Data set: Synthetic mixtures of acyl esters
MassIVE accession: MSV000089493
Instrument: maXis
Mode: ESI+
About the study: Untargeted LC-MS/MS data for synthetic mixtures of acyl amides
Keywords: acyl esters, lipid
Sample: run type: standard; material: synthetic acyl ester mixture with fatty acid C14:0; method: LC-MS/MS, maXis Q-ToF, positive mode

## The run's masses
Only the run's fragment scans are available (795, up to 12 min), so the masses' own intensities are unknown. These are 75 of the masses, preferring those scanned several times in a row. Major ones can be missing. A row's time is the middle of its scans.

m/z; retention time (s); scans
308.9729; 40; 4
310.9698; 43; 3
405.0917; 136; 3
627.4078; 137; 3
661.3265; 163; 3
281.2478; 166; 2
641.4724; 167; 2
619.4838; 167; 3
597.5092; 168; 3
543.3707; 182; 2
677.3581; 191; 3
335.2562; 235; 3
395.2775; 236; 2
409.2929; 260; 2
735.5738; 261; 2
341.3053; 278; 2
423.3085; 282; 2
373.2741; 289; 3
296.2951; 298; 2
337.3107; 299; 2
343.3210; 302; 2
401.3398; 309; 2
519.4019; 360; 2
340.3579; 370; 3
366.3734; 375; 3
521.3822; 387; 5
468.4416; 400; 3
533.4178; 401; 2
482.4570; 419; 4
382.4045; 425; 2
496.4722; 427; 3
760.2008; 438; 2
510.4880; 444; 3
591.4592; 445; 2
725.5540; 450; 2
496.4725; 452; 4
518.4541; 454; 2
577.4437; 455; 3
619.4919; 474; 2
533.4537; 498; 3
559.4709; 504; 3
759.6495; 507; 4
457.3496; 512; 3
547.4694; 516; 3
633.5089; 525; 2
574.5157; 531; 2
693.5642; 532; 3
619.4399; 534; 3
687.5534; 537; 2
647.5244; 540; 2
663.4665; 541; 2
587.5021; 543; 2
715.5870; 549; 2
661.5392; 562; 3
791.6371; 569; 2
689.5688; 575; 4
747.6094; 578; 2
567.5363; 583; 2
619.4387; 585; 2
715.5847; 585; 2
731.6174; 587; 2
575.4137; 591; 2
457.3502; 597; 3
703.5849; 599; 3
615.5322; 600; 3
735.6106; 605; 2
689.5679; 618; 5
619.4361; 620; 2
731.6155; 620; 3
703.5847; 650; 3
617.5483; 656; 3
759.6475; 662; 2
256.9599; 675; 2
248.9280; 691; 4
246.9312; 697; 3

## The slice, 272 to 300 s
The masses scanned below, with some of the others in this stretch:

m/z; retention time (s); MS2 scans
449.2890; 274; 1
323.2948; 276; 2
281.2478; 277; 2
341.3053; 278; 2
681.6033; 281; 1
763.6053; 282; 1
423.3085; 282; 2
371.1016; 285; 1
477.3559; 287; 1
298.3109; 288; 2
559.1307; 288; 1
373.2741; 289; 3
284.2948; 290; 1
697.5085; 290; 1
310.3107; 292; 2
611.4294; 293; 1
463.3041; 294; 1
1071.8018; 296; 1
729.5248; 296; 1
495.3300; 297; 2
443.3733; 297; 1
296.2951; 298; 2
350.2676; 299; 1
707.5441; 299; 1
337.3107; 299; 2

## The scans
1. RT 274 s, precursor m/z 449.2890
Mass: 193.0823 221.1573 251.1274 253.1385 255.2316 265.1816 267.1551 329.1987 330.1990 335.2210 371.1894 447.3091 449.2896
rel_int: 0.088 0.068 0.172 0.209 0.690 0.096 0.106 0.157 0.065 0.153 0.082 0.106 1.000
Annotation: Best ion formula, uncertain: C24H42NaO6+. A better scan would help confirm this.
Fragment ions: 251.1274 C14H19O4+; 255.2316 C16H31O2+ loss of C8H11NaO4; 335.2210 C20H31O4+; 449.2896 precursor

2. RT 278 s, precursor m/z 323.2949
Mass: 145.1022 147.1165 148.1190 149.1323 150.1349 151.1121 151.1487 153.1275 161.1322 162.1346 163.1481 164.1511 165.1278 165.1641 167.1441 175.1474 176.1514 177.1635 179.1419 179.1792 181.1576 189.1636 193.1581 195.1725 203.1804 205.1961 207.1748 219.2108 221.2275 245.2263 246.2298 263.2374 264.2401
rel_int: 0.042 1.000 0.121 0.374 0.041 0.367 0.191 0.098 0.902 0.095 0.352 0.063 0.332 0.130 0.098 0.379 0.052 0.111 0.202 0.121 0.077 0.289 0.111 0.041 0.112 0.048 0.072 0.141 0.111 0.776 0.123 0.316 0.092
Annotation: Tentatively the lipid FA 18:2 ester of isopropanol (C21H38O2, [M+H]+).
Fragment ions: 147.1165 C11H15+; 149.1323 C11H17+ loss of C10H22O2; 151.1121 C10H15O+ loss of C11H24O; 151.1487 C11H19+ loss of C10H20O2; 153.1275 C10H17O+ loss of C11H22O; 161.1322 C12H17+; 163.1481 C12H19+ loss of C9H20O2; 165.1278 C11H17O+ loss of C10H22O; 165.1641 C12H21+ loss of C9H18O2; 175.1474 C13H19+; 177.1635 C13H21+ loss of C8H18O2; 179.1792 C13H23+ loss of C8H16O2; 193.1581 C13H21O+ loss of C8H18O; 207.1748 C14H23O+ loss of C7H16O; 219.2108 C16H27+ loss of C5H12O2; 245.2263 C18H29+; 263.2374 C18H31O+ loss of C3H8O

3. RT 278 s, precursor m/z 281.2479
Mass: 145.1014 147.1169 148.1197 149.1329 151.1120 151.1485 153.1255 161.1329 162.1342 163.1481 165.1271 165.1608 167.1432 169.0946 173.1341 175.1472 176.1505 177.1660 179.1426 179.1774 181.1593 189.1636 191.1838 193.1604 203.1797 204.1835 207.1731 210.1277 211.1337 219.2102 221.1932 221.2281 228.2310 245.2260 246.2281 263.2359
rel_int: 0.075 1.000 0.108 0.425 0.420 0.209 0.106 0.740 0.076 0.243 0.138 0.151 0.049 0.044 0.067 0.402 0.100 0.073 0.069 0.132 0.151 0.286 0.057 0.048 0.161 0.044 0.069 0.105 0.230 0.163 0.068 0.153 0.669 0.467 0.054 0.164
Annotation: Likely formula C18H32O2 ([M+H]+, ion C18H33O2+).
Fragment ions: 145.1014 C11H13+; 147.1169 C11H15+; 149.1329 C11H17+ loss of C7H16O2; 151.1120 C10H15O+ loss of C8H18O; 151.1485 C11H19+ loss of C7H14O2; 163.1481 C12H19+ loss of C6H14O2; 165.1271 C11H17O+ loss of C7H16O; 167.1432 C11H19O+ loss of C7H14O; 179.1426 C12H19O+ loss of C6H14O; 181.1593 C12H21O+ loss of C6H12O; 203.1797 C15H23+; 219.2102 C16H27+ loss of C2H6O2; 245.2260 C18H29+ loss of 2 H2O; 263.2359 C18H31O+ loss of H2O

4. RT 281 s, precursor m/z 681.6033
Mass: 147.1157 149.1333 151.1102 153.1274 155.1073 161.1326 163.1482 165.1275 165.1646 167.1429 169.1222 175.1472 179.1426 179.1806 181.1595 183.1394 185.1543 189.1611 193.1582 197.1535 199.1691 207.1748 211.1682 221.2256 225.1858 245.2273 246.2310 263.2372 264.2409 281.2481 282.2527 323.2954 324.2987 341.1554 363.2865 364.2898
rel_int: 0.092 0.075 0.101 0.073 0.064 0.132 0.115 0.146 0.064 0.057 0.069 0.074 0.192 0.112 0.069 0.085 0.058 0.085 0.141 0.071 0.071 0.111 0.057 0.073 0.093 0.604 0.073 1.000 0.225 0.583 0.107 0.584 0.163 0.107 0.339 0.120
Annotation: Composition C42H81O6+; not identified further.

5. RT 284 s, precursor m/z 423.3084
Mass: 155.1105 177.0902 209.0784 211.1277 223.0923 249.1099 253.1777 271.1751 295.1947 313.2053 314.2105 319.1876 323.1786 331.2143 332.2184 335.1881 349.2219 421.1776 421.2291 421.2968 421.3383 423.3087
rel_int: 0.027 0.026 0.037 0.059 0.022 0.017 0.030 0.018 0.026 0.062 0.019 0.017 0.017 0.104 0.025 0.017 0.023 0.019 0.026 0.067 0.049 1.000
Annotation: Best ion formula, uncertain: C23H44NaO5+. A better scan would help confirm this.

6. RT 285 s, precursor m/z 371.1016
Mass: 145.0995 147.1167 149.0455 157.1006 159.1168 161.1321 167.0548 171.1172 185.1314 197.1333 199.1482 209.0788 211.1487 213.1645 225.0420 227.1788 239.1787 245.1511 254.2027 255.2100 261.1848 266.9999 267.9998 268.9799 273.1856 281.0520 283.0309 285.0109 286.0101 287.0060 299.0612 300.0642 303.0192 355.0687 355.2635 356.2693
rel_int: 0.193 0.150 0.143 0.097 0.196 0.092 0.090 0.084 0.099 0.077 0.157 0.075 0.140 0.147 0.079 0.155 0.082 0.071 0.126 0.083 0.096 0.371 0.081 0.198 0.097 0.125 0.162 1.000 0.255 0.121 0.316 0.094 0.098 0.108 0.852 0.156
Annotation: Low-mass fragments fit 161.1321 C12H17+, 159.1168 C12H15+, 157.1006 C12H13+, 149.0455 C6H5N4O+, 147.1167 C11H15+. Formula: undetermined. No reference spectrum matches.

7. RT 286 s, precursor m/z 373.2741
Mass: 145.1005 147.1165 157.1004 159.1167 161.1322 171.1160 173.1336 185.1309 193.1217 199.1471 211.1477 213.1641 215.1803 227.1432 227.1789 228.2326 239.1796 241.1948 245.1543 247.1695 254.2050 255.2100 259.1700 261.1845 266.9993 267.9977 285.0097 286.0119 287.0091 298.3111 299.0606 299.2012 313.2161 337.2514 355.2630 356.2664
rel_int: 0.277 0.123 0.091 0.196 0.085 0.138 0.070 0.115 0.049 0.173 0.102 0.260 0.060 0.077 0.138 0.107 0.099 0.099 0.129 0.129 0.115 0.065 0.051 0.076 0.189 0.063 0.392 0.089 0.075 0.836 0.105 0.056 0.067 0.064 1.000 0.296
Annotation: Composition C24H37O3+; not identified further.
Fragment ions: 145.1005 C11H13+; 147.1165 C11H15+; 157.1004 C12H13+; 159.1167 C12H15+; 161.1322 C12H17+; 171.1160 C13H15+; 193.1217 C12H17O2+ loss of C12H20O; 199.1471 C15H19+ loss of C9H18O3; 211.1477 C16H19+ loss of C8H18O3; 213.1641 C16H21+ loss of C8H16O3; 215.1803 C16H23+ loss of C8H14O3; 227.1432 C16H19O+ loss of C8H18O2; 227.1789 C17H23+ loss of C7H14O3; 239.1796 C18H23+ loss of C6H14O3; 241.1948 C18H25+ loss of C6H12O3; 245.1543 C16H21O2+ loss of C8H16O; 247.1695 C16H23O2+ loss of C8H14O; 255.2100 C19H27+ loss of C5H10O3; 259.1700 C17H23O2+ loss of C7H14O; 261.1845 C17H25O2+ loss of C7H12O; 299.2012 C20H27O2+ loss of C4H10O; 313.2161 C21H29O2+ loss of C3H8O; 337.2514 C24H33O+ loss of 2 H2O; 355.2630 C24H35O2+ loss of H2O

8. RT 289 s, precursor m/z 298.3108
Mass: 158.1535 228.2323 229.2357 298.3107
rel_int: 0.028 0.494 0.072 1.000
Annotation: Composition C19H40NO+; not identified further. Class: Fatty Acyls.
Fragment ions: 158.1535 C9H20NO+ loss of C10H20; 228.2323 C14H30NO+ loss of C5H10; 298.3107 precursor

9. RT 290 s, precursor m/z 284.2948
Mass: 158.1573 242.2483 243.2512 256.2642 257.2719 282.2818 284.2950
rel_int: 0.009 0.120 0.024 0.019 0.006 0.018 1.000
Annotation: Likely formula C18H37NO ([M+H]+, ion C18H38NO+).
Fragment ions: 242.2483 C15H32NO+ loss of C3H6; 256.2642 C16H34NO+ loss of C2H4; 284.2950 precursor

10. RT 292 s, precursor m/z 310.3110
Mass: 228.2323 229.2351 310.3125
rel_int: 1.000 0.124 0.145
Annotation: Likely formula C20H39NO ([M+H]+, ion C20H40NO+).
Candidates for C20H39NO [M+H]+, with the chance of each: 21% N-cyclohexyltetradecanamide, CCCCCCCCCCCCCC(=O)NC1CCCCC1; 79% not listed
Fragment ions: 228.2323 C14H30NO+ loss of C6H10; 310.3125 precursor

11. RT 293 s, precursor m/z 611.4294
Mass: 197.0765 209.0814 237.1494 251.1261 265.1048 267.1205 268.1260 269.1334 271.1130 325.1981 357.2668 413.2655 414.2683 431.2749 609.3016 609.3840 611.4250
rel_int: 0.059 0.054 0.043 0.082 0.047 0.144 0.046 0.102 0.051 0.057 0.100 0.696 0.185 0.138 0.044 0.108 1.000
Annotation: Likely C=CCCCCCCCCCC(=O)OC1CCC2(C)C(C1)CC(O)C1C2CC(O)C2(C)C(C(C)CCC(=O)O)CCC12 or a close isomer (C36H60O6, [M+Na]+). Class: Steroids and steroid derivatives. A better scan would help confirm this.
Candidates for C36H60O6 [M+Na]+, with the chance of each: 38% C=CCCCCCCCCCC(=O)OC1CCC2(C)C(C1)CC(O)C1C2CC(O)C2(C)C(C(C)CCC(=O)O)CCC12; 5% CCC(C)(C)C(=O)OC1CCC2(C)C(C1)CC(O)C1C2CC(O)C2(C)C(C(C)CCC(=O)OC(C)(C)C3CC3)CCC12; 57% not listed
Fragment ions: 209.0814 C11H13O4+; 237.1494 C14H21O3+; 251.1261 C12H20NaO4+; 265.1048 C12H18NaO5+; 267.1205 C12H20NaO5+; 325.1981 C16H30NaO5+; 413.2655 C24H38NaO4+ loss of C12H22O2; 611.4250 precursor

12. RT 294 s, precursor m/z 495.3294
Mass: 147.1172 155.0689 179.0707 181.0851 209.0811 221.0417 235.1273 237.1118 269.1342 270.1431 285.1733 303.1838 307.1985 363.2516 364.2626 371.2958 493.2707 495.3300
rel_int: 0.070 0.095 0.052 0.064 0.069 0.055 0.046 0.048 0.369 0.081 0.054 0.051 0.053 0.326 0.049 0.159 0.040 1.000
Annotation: Best ion formula, uncertain: C26H48NaO7+. A better scan would help confirm this.

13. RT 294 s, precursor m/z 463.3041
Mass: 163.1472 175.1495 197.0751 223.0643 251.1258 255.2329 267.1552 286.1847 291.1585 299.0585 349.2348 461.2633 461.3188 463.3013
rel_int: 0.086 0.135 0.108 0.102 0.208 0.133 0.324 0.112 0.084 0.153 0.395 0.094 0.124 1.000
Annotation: Composition C25H44NaO6+; not identified further. A better scan would help confirm this.

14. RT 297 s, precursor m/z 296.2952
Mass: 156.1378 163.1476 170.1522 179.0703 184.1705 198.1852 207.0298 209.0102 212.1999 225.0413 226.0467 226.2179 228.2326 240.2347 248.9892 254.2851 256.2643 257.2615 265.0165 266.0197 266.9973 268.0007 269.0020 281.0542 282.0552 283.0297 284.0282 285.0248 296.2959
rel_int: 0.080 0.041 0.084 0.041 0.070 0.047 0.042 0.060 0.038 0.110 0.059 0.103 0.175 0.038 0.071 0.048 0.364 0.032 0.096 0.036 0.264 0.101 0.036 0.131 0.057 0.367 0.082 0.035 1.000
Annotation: Best ion formula, uncertain: C19H38NO+. A better scan would help confirm this.

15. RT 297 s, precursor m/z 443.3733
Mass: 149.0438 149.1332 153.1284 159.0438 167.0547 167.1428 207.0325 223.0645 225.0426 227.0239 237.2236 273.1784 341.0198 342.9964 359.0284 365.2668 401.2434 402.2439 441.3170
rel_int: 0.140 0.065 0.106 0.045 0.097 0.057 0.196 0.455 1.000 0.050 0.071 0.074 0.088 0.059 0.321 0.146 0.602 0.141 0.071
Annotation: Best ion formula, uncertain: C26H51O5+. A better scan would help confirm this. Much of the strong signal is not assigned to this ion.

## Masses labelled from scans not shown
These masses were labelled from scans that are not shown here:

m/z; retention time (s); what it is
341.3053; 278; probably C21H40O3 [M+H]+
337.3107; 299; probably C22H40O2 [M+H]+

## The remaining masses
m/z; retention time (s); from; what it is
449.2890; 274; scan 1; tentatively C24H42NaO6+
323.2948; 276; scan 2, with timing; tentatively FA 18:2 ester of isopropanol, C21H38O2 [M+H]+, though it may just be [M+H-H2O]+ of the molecule that gives 341.3053 (C21H40O3)
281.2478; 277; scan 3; probably C18H32O2 [M+H]+
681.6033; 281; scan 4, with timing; probably [2M+H]+ of the molecule that gives 341.3053 (C21H40O3)
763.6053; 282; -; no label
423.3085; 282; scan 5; tentatively C23H44NaO5+
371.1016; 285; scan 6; no label
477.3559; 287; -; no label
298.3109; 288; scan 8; C19H40NO+
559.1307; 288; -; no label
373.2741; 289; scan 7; C24H37O3+
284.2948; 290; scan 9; probably C18H37NO [M+H]+
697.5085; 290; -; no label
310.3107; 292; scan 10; probably C20H39NO [M+H]+
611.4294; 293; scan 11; likely C=CCCCCCCCCCC(=O)OC1CCC2(C)C(C1)CC(O)C1C2CC(O)C2(C)C(C(C)CCC(=O)O)CCC12 or an isomer, C36H60O6 [M+Na]+
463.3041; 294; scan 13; probably C25H44NaO6+
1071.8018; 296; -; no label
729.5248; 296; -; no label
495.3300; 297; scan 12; tentatively C26H48NaO7+
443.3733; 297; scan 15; tentatively C26H51O5+ (the spectrum may be mixed)
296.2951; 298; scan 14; tentatively C19H38NO+
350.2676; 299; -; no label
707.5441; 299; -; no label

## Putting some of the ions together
- At 278 s, 2 masses probably come from one molecule, C21H40O3: 341.3053 [M+H]+ and 681.6033 [2M+H]+.